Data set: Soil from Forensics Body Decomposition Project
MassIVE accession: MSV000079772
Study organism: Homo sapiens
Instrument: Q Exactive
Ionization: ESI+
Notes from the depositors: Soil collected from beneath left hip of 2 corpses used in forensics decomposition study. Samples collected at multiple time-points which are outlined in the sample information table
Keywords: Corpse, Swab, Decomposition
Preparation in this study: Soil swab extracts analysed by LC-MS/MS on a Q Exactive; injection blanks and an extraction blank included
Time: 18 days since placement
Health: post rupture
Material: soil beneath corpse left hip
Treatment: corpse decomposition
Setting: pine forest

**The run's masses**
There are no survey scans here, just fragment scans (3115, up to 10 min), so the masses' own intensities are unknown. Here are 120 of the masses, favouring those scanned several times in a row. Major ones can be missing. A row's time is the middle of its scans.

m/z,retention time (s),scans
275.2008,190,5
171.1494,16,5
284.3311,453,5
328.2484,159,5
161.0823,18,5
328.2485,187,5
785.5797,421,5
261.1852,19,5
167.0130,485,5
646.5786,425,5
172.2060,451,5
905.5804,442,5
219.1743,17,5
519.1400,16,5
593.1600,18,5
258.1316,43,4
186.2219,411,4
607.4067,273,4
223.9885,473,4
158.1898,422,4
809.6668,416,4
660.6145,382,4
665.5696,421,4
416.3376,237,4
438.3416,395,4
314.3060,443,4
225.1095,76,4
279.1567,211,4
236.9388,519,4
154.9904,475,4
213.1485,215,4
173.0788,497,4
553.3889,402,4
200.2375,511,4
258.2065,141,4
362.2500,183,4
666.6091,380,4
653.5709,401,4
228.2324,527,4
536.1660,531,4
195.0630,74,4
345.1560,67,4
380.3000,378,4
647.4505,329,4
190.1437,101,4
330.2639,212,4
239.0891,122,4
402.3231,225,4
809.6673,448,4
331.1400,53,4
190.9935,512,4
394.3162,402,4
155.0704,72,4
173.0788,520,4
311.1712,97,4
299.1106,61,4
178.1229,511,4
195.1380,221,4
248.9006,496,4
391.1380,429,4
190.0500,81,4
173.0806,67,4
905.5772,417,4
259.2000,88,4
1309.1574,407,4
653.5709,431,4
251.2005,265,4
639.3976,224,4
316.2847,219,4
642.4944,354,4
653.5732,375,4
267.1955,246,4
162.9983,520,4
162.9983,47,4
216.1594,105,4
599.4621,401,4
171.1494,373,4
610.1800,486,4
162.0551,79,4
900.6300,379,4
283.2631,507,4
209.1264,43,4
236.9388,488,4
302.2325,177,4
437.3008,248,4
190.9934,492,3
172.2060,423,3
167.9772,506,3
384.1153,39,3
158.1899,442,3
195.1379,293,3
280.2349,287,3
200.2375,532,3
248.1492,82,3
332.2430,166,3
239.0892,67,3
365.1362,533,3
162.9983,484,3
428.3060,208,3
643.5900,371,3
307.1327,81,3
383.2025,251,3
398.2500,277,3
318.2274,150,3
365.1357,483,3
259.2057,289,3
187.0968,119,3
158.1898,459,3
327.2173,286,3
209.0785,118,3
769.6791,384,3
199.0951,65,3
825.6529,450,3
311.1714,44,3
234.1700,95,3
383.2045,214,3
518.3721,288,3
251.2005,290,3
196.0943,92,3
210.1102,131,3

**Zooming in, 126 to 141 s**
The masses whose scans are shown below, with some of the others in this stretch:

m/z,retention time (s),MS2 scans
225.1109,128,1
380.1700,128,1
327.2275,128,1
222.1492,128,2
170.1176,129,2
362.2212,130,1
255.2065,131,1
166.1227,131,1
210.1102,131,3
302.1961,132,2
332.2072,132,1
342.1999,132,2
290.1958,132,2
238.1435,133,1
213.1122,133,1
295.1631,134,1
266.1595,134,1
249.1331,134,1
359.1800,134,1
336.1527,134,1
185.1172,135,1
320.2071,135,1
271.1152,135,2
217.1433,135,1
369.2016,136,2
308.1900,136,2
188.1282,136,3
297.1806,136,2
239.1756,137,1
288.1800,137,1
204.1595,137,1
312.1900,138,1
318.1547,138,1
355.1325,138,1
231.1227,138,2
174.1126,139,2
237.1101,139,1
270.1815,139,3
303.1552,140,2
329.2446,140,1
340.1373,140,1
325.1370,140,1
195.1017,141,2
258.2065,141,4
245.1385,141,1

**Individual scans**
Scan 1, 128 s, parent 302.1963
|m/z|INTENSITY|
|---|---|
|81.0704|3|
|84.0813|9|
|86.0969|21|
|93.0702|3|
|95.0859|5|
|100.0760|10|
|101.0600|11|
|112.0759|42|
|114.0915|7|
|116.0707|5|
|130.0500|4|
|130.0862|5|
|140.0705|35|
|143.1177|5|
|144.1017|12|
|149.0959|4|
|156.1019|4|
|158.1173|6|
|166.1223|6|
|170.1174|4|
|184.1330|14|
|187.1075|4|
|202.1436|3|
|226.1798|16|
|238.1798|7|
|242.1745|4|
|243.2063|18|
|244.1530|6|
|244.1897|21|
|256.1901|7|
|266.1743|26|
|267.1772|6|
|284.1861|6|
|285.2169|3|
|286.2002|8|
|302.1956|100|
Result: Ion formula C15H28NO5+; adduct and structure open.
Fragment ions:
- 81.0704: C6H9+
- 84.0813: C5H10N+
- 86.0969: C5H12N+
- 93.0702: C7H9+
- 95.0859: C7H11+
- 100.0760: C5H10NO+
- 101.0600: C5H9O2+
- 112.0759: C6H10NO+
- 114.0915: C6H12NO+
- 116.0707: C5H10NO2+
- 130.0500: C5H8NO3+
- 130.0862: C6H12NO2+
- 140.0705: C7H10NO2+
- 144.1017: C7H14NO2+
- 149.0959: C10H13O+
- 156.1019: C8H14NO2+
- 158.1173: C8H16NO2+
- 166.1223: C10H16NO+
- 170.1174: C9H16NO2+
- 184.1330: C10H18NO2+
- 202.1436: C10H20NO3+
- 226.1798: C13H24NO2+ loss of C2H4O3
- 238.1798: C14H24NO2+ loss of CH2O2 + H2O
- 256.1901: C14H26NO3+ loss of CH2O2
- 284.1861: C15H26NO4+ loss of H2O
- 302.1956: precursor

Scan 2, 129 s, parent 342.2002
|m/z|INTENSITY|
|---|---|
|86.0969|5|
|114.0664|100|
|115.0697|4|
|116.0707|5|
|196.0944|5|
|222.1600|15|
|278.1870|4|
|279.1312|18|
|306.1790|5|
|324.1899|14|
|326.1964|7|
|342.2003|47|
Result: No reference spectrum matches. Formula candidates: C14H29N3NaO5+, score 0.13. Neutral losses: H2O to 324.1899. Low-mass fragments fit 114.0664 C4H8N3O+, 86.0969 C5H12N+.

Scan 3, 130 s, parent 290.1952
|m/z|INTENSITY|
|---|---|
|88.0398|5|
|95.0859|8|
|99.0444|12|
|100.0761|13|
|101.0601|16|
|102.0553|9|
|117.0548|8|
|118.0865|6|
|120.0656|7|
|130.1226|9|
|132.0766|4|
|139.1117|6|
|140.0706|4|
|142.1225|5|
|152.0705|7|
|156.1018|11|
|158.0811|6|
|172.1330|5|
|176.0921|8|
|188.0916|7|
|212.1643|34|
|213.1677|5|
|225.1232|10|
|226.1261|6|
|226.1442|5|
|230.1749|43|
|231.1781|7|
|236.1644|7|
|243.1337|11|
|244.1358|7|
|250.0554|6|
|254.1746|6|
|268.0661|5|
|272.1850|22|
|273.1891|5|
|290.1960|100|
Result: Likely formula C14H27NO5 ([M+H]+, ion C14H28NO5+). A better scan would help confirm this.
Fragment ions:
- 88.0398: C3H6NO2+
- 95.0859: C7H11+
- 99.0444: C5H7O2+
- 100.0761: C5H10NO+
- 101.0601: C5H9O2+
- 102.0553: C4H8NO2+
- 117.0548: C5H9O3+
- 118.0865: C5H12NO2+
- 120.0656: C4H10NO3+
- 130.1226: C7H16NO+
- 139.1117: C9H15O+
- 140.0706: C7H10NO2+
- 142.1225: C8H16NO+
- 152.0705: C8H10NO2+
- 156.1018: C8H14NO2+
- 158.0811: C7H12NO3+
- 172.1330: C9H18NO2+
- 176.0921: C7H14NO4+
- 188.0916: C8H14NO4+
- 212.1643: C12H22NO2+ loss of C2H6O3
- 226.1442: C12H20NO3+
- 230.1749: C12H24NO3+ loss of C2H4O2
- 236.1644: C14H22NO2+ loss of 3 H2O
- 254.1746: C14H24NO3+ loss of 2 H2O
- 272.1850: C14H26NO4+ loss of H2O
- 290.1960: precursor

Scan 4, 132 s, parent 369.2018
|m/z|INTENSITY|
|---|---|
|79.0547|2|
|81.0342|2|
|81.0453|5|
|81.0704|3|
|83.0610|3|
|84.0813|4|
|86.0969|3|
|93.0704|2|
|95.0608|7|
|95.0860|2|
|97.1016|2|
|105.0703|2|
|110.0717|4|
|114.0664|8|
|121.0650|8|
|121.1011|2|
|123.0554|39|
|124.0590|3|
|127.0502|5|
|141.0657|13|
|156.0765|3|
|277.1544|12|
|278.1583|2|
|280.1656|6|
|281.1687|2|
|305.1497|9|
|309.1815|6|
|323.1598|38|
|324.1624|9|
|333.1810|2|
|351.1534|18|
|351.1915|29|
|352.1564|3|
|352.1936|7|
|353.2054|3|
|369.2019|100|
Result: Level 4: C18H28N2O6 | [M+H]+.
Fragment ions:
- 79.0547: C6H7+
- 81.0342: C5H5O+
- 81.0453: C4H5N2+
- 81.0704: C6H9+
- 83.0610: C4H7N2+
- 84.0813: C5H10N+
- 86.0969: C5H12N+
- 93.0704: C7H9+
- 95.0608: C5H7N2+
- 95.0860: C7H11+
- 97.1016: C7H13+
- 105.0703: C8H9+
- 121.0650: C8H9O+
- 123.0554: C6H7N2O+
- 127.0502: C5H7N2O2+
- 141.0657: C6H9N2O2+
- 277.1544: C15H21N2O3+ loss of C3H8O3
- 305.1497: C16H21N2O4+
- 309.1815: C16H25N2O4+ loss of C2H4O2
- 323.1598: C16H23N2O5+ loss of C2H6O
- 333.1810: C18H25N2O4+ loss of 2 H2O
- 351.1915: C18H27N2O5+ loss of H2O
- 369.2019: precursor

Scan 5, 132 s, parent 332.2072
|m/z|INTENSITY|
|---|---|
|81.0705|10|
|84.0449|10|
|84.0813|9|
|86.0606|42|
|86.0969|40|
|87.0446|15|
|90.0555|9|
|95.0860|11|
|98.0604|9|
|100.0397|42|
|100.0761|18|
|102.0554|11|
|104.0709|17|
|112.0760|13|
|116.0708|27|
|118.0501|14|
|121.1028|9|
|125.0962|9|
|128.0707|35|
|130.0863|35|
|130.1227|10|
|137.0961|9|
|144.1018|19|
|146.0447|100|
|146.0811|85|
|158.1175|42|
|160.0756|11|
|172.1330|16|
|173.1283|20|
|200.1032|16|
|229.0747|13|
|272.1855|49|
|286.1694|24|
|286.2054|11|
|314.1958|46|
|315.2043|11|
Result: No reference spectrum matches. No confident formula. Neutral losses: C2H4O2 to 272.1855. Low-mass fragments fit 146.0811 C6H12NO3+, 137.0961 C9H13O+, 130.1227 C7H16NO+, 130.0863 C6H12NO2+, 128.0707 C6H10NO2+, 118.0501 C4H8NO3+, 116.0708 C5H10NO2+, 112.0760 C6H10NO+, 104.0709 C4H10NO2+, 102.0554 C4H8NO2+, 100.0761 C5H10NO+, 100.0397 C4H6NO2+, 98.0604 C5H8NO+, 95.0860 C7H11+, 90.0555 C3H8NO2+, 87.0446 C4H7O2+, 86.0969 C5H12N+, 86.0606 C4H8NO+, 84.0813 C5H10N+, 84.0449 C4H6NO+, 81.0705 C6H9+.

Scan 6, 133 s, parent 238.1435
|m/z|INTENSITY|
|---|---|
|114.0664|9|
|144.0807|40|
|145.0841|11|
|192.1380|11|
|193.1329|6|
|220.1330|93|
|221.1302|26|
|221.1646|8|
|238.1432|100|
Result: Likely formula C13H19NO3 ([M+H]+, ion C13H20NO3+).
Fragment ions:
- 144.0807: C10H10N+
- 192.1380: C12H18NO+ loss of CH2O2
- 220.1330: C13H18NO2+ loss of H2O
- 238.1432: precursor

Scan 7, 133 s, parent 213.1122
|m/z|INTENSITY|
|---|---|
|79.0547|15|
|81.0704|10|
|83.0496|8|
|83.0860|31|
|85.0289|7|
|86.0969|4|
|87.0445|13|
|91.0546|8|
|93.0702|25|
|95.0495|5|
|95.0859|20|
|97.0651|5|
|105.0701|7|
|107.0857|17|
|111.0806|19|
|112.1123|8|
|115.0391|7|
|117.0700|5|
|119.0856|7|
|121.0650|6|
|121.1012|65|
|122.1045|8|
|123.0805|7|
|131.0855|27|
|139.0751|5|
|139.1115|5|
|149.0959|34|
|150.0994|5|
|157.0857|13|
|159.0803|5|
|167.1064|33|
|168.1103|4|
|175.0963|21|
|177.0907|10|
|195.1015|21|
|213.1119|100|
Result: Ion formula C11H17O4+; adduct and structure open.
Fragment ions:
- 79.0547: C6H7+
- 81.0704: C6H9+
- 83.0496: C5H7O+
- 83.0860: C6H11+
- 85.0289: C4H5O2+
- 87.0445: C4H7O2+
- 91.0546: C7H7+
- 93.0702: C7H9+
- 95.0495: C6H7O+
- 95.0859: C7H11+
- 97.0651: C6H9O+
- 105.0701: C8H9+
- 107.0857: C8H11+
- 111.0806: C7H11O+
- 115.0391: C5H7O3+ loss of C6H10O
- 117.0700: C9H9+
- 119.0856: C9H11+ loss of C2H6O4
- 121.0650: C8H9O+ loss of C3H8O3
- 123.0805: C8H11O+ loss of C3H6O3
- 131.0855: C10H11+
- 139.0751: C8H11O2+ loss of C3H6O2
- 139.1115: C9H15O+ loss of C2H2O3
- 149.0959: C10H13O+ loss of CH2O2 + H2O
- 157.0857: C8H13O3+ loss of C3H4O
- 159.0803: C11H11O+ loss of 3 H2O
- 167.1064: C10H15O2+ loss of CH2O2
- 175.0963: C8H15O4+ loss of C3H2
- 177.0907: C11H13O2+ loss of 2 H2O
- 195.1015: C11H15O3+ loss of H2O
- 213.1119: precursor

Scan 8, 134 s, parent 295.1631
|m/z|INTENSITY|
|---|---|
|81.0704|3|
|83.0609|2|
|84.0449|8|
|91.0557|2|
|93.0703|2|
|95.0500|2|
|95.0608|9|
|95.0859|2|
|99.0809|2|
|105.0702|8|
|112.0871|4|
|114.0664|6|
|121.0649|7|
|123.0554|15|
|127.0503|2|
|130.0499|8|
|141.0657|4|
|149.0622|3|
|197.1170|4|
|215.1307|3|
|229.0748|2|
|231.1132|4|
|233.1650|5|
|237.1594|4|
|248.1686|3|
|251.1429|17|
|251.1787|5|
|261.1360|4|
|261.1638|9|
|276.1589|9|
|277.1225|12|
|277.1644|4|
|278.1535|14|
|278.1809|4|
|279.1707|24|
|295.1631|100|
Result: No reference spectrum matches. No confident formula. Low-mass fragments fit 141.0657 C6H9N2O2+, 130.0499 C5H8NO3+, 127.0503 C5H7N2O2+, 114.0664 C4H8N3O+, 112.0871 C5H10N3+, 99.0809 C6H11O+, 95.0859 C7H11+, 95.0608 C5H7N2+, 93.0703 C7H9+, 84.0449 C4H6NO+, 83.0609 C4H7N2+, 81.0704 C6H9+.

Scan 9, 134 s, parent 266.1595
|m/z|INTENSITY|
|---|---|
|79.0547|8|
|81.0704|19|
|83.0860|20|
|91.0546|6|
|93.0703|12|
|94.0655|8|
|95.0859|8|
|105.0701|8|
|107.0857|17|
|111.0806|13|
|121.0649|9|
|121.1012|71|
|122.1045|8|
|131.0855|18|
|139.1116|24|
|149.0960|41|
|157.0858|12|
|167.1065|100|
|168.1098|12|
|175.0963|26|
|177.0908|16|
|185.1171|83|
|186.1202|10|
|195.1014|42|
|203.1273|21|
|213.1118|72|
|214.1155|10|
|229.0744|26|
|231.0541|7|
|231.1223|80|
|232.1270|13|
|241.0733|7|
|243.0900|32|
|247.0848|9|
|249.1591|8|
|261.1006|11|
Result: Tentatively 2,3-dihydroxyundecanedioic acid, O=C(O)CCCCCCCC(O)C(O)C(=O)O or a related isomer (C11H20O6, [M+NH4]+).
Fragment ions:
- 79.0547: C6H7+
- 81.0704: C6H9+
- 83.0860: C6H11+
- 91.0546: C7H7+
- 93.0703: C7H9+
- 95.0859: C7H11+
- 105.0701: C8H9+
- 107.0857: C8H11+
- 111.0806: C7H11O+
- 121.0649: C8H9O+
- 131.0855: C10H11+
- 139.1116: C9H15O+
- 149.0960: C10H13O+
- 157.0858: C8H13O3+
- 167.1065: C10H15O2+
- 175.0963: C8H15O4+ loss of C3H9NO2
- 177.0908: C11H13O2+
- 185.1171: C10H17O3+
- 195.1014: C11H15O3+
- 203.1273: C10H19O4+ loss of CH5NO2
- 213.1118: C11H17O4+ loss of 2 H2O + NH3
- 231.1223: C11H19O5+ loss of H2O + NH3
Structure candidates for C11H20O6 [M+NH4]+, most likely first:
- 2,3-dihydroxyundecanedioic acid, O=C(O)CCCCCCCC(O)C(O)C(=O)O (24%)
- other (76%)

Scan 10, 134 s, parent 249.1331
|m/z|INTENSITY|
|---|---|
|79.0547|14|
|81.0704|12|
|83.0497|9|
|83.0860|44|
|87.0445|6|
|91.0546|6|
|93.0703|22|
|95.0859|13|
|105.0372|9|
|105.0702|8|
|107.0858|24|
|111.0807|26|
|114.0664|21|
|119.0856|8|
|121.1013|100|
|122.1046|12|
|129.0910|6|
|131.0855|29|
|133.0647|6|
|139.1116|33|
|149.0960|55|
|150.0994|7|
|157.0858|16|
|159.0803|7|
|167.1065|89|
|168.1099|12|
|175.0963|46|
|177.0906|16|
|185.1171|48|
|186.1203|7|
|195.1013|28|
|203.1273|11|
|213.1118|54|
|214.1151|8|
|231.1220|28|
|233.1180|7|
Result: Elutes with scan 9, and the two masses fit one molecule, C11H20O6, as [M+NH4]+ there and [M+H]+ here. That would make the ion C11H21O6+.
Fragment ions:
- 79.0547: C6H7+
- 81.0704: C6H9+
- 83.0497: C5H7O+
- 83.0860: C6H11+
- 87.0445: C4H7O2+
- 91.0546: C7H7+
- 93.0703: C7H9+
- 95.0859: C7H11+
- 105.0702: C8H9+
- 107.0858: C8H11+
- 111.0807: C7H11O+
- 119.0856: C9H11+
- 129.0910: C7H13O2+
- 131.0855: C10H11+
- 133.0647: C9H9O+
- 139.1116: C9H15O+
- 149.0960: C10H13O+
- 157.0858: C8H13O3+ loss of C3H8O3
- 159.0803: C11H11O+
- 167.1065: C10H15O2+
- 175.0963: C8H15O4+ loss of C3H6O2
- 177.0906: C11H13O2+
- 185.1171: C10H17O3+ loss of CH2O2 + H2O
- 195.1013: C11H15O3+ loss of 3 H2O
- 203.1273: C10H19O4+ loss of CH2O2
- 213.1118: C11H17O4+ loss of 2 H2O
Structure candidates for C11H20O6 [M+H]+, most likely first:
- 2,3-dihydroxyundecanedioic acid, O=C(O)CCCCCCCC(O)C(O)C(=O)O (40%)
- other (60%)

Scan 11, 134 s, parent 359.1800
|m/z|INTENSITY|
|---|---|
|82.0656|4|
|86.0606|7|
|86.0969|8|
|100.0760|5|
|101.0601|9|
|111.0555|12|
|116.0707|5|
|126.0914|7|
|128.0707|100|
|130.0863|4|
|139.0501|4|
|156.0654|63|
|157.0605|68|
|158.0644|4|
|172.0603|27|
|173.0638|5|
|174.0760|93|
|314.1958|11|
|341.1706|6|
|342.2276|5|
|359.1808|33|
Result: Tentative composition C16H27N2O7+. This ion alone may not settle the call.
Fragment ions:
- 82.0656: C5H8N+
- 86.0606: C4H8NO+
- 86.0969: C5H12N+
- 100.0760: C5H10NO+
- 101.0601: C5H9O2+
- 111.0555: C5H7N2O+
- 116.0707: C5H10NO2+
- 126.0914: C7H12NO+
- 128.0707: C6H10NO2+
- 130.0863: C6H12NO2+
- 139.0501: C6H7N2O2+
- 156.0654: C7H10NO3+
- 157.0605: C6H9N2O3+
- 172.0603: C7H10NO4+
- 174.0760: C7H12NO4+
- 341.1706: C16H25N2O6+ loss of H2O
- 359.1808: precursor

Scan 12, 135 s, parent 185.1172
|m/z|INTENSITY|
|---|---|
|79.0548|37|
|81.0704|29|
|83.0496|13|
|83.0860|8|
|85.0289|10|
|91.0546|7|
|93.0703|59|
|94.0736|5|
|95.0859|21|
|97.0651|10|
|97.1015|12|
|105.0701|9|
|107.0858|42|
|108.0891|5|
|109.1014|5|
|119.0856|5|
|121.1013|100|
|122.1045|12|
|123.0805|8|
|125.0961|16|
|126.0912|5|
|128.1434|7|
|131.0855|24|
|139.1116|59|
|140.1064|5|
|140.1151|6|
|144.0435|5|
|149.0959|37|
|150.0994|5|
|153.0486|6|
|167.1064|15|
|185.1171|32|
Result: Ion formula C10H17O3+; adduct and structure open.
Fragment ions:
- 79.0548: C6H7+
- 81.0704: C6H9+
- 83.0496: C5H7O+
- 83.0860: C6H11+
- 85.0289: C4H5O2+
- 91.0546: C7H7+
- 93.0703: C7H9+ loss of C3H8O3
- 95.0859: C7H11+ loss of C3H6O3
- 97.0651: C6H9O+ loss of C4H8O2
- 97.1015: C7H13+ loss of C3H4O3
- 105.0701: C8H9+
- 107.0858: C8H11+ loss of C2H6O3
- 109.1014: C8H13+ loss of C2H4O3
- 119.0856: C9H11+
- 123.0805: C8H11O+ loss of C2H6O2
- 131.0855: C10H11+ loss of 3 H2O
- 139.1116: C9H15O+ loss of CH2O2
- 149.0959: C10H13O+ loss of 2 H2O
- 167.1064: C10H15O2+ loss of H2O
- 185.1171: precursor

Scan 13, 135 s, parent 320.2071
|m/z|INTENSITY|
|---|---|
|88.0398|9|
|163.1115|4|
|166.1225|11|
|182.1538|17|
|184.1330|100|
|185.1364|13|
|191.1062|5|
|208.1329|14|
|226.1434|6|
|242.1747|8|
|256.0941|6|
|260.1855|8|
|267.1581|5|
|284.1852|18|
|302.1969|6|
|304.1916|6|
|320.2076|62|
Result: Likely formula C15H29NO6 ([M+H]+, ion C15H30NO6+).
Fragment ions:
- 88.0398: C3H6NO2+
- 163.1115: C11H15O+
- 166.1225: C10H16NO+
- 182.1538: C11H20NO+
- 184.1330: C10H18NO2+
- 191.1062: C12H15O2+
- 208.1329: C12H18NO2+
- 226.1434: C12H20NO3+
- 242.1747: C13H24NO3+ loss of C2H6O3
- 260.1855: C13H26NO4+ loss of C2H4O2
- 284.1852: C15H26NO4+ loss of 2 H2O
- 302.1969: C15H28NO5+ loss of H2O
- 320.2076: precursor

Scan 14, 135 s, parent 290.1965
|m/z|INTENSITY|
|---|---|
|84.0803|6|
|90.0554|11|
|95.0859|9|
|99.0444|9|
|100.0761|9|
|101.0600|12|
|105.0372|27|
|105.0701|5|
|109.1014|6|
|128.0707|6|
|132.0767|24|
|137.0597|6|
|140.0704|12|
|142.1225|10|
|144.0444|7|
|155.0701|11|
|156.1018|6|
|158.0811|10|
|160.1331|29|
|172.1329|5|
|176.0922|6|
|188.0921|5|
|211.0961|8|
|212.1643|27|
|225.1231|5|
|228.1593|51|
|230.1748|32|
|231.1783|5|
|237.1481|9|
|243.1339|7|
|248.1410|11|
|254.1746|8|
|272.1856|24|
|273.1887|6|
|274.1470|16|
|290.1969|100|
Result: Likely formula C14H27NO5 ([M+H]+, ion C14H28NO5+).
Fragment ions:
- 84.0803: C5H10N+
- 90.0554: C3H8NO2+
- 95.0859: C7H11+
- 99.0444: C5H7O2+
- 100.0761: C5H10NO+
- 101.0600: C5H9O2+
- 105.0701: C8H9+
- 109.1014: C8H13+
- 128.0707: C6H10NO2+
- 137.0597: C8H9O2+
- 140.0704: C7H10NO2+
- 142.1225: C8H16NO+
- 155.0701: C8H11O3+
- 156.1018: C8H14NO2+
- 158.0811: C7H12NO3+
- 160.1331: C8H18NO2+
- 172.1329: C9H18NO2+
- 176.0922: C7H14NO4+
- 188.0921: C8H14NO4+
- 212.1643: C12H22NO2+ loss of C2H6O3
- 228.1593: C12H22NO3+ loss of C2H6O2
- 230.1748: C12H24NO3+ loss of C2H4O2
- 237.1481: C14H21O3+ loss of 2 H2O + NH3
- 254.1746: C14H24NO3+ loss of 2 H2O
- 272.1856: C14H26NO4+ loss of H2O
- 290.1969: precursor

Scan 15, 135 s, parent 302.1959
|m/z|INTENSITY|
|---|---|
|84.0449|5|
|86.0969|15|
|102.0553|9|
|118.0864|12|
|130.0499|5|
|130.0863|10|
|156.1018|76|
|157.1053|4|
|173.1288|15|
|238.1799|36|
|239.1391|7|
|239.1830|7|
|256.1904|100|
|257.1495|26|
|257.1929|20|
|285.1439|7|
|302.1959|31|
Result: Likely formula C15H27NO5 ([M+H]+, ion C15H28NO5+). A better scan would help confirm this.
Fragment ions:
- 84.0449: C4H6NO+
- 86.0969: C5H12N+
- 102.0553: C4H8NO2+
- 118.0864: C5H12NO2+
- 130.0499: C5H8NO3+
- 130.0863: C6H12NO2+
- 156.1018: C8H14NO2+
- 238.1799: C14H24NO2+ loss of CH2O2 + H2O
- 256.1904: C14H26NO3+ loss of CH2O2
- 302.1959: precursor
Structure candidates for C15H27NO5 [M+H]+, most likely first:
- CC(C)C(NC(=O)CCCCCCCCC(=O)O)C(=O)O (in silico) (11%)
- O=C(O)CCCCCCCCCC(=O)NCCCC(=O)O (in silico) (3%)
- other (86%)

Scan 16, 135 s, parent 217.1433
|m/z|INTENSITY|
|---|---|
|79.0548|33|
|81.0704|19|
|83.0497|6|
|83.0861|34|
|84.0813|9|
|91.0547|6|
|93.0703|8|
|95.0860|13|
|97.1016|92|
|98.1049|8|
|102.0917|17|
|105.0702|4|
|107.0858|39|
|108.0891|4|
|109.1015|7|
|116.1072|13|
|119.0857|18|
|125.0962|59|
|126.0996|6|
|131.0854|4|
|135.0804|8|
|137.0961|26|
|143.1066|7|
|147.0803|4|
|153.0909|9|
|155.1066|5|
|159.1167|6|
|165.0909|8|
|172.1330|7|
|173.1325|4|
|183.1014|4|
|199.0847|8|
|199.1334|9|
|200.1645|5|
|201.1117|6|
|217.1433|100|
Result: Tentatively the lipid MG 8:0;O (C11H22O5, [M+H-H2O]+).
Fragment ions:
- 79.0548: C6H7+
- 81.0704: C6H9+
- 83.0497: C5H7O+
- 83.0861: C6H11+
- 91.0547: C7H7+
- 93.0703: C7H9+
- 95.0860: C7H11+
- 97.1016: C7H13+
- 105.0702: C8H9+
- 107.0858: C8H11+
- 109.1015: C8H13+
- 119.0857: C9H11+
- 131.0854: C10H11+
- 135.0804: C9H11O+
- 137.0961: C9H13O+
- 143.1066: C8H15O2+ loss of C3H6O2
- 147.0803: C10H11O+
- 153.0909: C9H13O2+
- 155.1066: C9H15O2+ loss of C2H6O2
- 165.0909: C10H13O2+
- 183.1014: C10H15O3+
- 199.1334: C11H19O3+ loss of H2O
- 201.1117: C10H17O4+ loss of CH4
- 217.1433: precursor

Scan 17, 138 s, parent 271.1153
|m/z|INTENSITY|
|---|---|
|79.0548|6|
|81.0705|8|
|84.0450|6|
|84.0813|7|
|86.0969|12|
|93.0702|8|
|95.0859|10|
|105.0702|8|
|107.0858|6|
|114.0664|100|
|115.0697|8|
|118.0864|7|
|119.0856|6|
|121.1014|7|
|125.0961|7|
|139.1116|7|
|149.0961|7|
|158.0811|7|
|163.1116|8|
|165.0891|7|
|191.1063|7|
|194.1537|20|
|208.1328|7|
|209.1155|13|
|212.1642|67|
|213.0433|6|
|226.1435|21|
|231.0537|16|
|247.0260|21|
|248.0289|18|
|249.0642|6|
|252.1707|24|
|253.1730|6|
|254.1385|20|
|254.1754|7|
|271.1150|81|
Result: Appears at about the same time as scan 9, and together they fit one molecule, C11H20O6, as [M+NH4]+ there and [M+Na]+ here. Going by this scan only: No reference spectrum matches. No confident formula. Low-mass fragments fit 119.0856 C9H11+, 118.0864 C5H12NO2+, 114.0664 C4H8N3O+, 107.0858 C8H11+, 105.0702 C8H9+, 95.0859 C7H11+, 93.0702 C7H9+, 86.0969 C5H12N+, 84.0813 C5H10N+, 84.0450 C4H6NO+, 81.0705 C6H9+, 79.0548 C6H7+.

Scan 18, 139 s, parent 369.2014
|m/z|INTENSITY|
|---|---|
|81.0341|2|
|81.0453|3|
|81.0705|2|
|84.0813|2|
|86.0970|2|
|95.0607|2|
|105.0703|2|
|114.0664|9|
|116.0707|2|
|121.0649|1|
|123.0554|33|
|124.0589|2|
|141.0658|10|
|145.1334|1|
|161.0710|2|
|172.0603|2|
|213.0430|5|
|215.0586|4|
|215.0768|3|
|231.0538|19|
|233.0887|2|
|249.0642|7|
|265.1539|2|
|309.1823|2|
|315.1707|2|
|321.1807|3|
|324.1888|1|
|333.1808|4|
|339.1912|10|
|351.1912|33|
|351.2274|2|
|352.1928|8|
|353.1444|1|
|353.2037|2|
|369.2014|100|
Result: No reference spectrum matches. Formula candidates: C18H29N2O6+, score 0.82. If right, neutral C18H28N2O6, [M+H]+. Assuming C18H29N2O6+: peaks explained: 351.1912 C18H27N2O5+, 339.1912 C17H27N2O5+, 333.1808 C18H25N2O4+, 321.1807 C17H25N2O4+, 315.1707 C18H23N2O3+, 309.1823 C16H25N2O4+, 172.0603 C7H10NO4+, 161.0710 C9H9N2O+, 145.1334 C7H17N2O+, 141.0658 C6H9N2O2+, 123.0554 C6H7N2O+, 121.0649 C8H9O+, 105.0703 C8H9+, 95.0607 C5H7N2+, 86.0970 C5H12N+, 84.0813 C5H10N+, 81.0705 C6H9+, 81.0453 C4H5N2+, 81.0341 C5H5O+. Neutral losses: H2O to 351.1912, CH2O to 339.1912, 2 H2O to 333.1808.

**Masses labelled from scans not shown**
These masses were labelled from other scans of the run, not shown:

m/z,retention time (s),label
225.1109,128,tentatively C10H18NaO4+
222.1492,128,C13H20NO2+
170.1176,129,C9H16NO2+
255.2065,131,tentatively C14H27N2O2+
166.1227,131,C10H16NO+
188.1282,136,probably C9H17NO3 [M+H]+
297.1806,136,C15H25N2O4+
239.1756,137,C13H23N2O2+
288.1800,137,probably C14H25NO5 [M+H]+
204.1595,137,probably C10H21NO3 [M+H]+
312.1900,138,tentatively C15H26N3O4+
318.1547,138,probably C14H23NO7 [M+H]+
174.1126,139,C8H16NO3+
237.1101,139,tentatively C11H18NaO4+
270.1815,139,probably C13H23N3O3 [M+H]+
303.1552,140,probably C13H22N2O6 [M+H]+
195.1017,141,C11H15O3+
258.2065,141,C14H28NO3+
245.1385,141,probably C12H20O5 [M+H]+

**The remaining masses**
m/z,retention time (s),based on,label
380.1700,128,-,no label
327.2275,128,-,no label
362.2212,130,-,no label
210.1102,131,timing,probably [M+Na]+ of the molecule that gives 188.1282 (C9H17NO3)
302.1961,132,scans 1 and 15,probably C15H27NO5 [M+H]+
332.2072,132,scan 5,no label
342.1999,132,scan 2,no label
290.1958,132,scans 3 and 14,"probably C14H27NO5 [M+H]+, in a PEG-type series, so probably a contaminant"
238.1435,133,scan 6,probably C13H19NO3 [M+H]+
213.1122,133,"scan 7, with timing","probably [M+H-2H2O]+ of the molecule that gives 266.1595 (tentatively 2,3-dihydroxyundecanedioic acid or an isomer)"
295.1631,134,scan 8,no label
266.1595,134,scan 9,"tentatively 2,3-dihydroxyundecanedioic acid or an isomer, C11H20O6 [M+NH4]+"
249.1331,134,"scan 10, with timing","probably [M+H]+ of the molecule that gives 266.1595 (tentatively 2,3-dihydroxyundecanedioic acid or an isomer)"
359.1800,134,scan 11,tentatively C16H27N2O7+
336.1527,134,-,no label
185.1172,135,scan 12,C10H17O3+
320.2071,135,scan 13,probably C15H29NO6 [M+H]+
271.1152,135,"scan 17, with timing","probably [M+Na]+ of the molecule that gives 266.1595 (tentatively 2,3-dihydroxyundecanedioic acid or an isomer)"
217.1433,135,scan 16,"tentatively MG 8:0;O, C11H22O5 [M+H-H2O]+"
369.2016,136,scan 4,probably C18H28N2O6 [M+H]+
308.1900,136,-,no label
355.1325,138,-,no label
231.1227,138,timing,"probably [M+H-H2O]+ of the molecule that gives 266.1595 (tentatively 2,3-dihydroxyundecanedioic acid or an isomer)"
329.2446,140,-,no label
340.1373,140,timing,probably [M+Na]+ of the molecule that gives 318.1547 (C14H23NO7)
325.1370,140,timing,probably [M+Na]+ of the molecule that gives 303.1552 (C13H22N2O6)

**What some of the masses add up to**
- At 134 s, 5 masses probably come from one molecule, tentatively 2,3-dihydroxyundecanedioic acid or an isomer (C11H20O6): 266.1595 [M+NH4]+, 249.1331 [M+H]+, 271.1152 [M+Na]+, 231.1227 [M+H-H2O]+ and 213.1122 [M+H-2H2O]+.
- At 136 s, 2 masses probably come from one molecule, C9H17NO3: 188.1282 [M+H]+ and 210.1102 [M+Na]+.
- At 138 s, 2 masses probably come from one molecule, C14H23NO7: 318.1547 [M+H]+ and 340.1373 [M+Na]+.
- At 140 s, 2 masses probably come from one molecule, C13H22N2O6: 303.1552 [M+H]+ and 325.1370 [M+Na]+.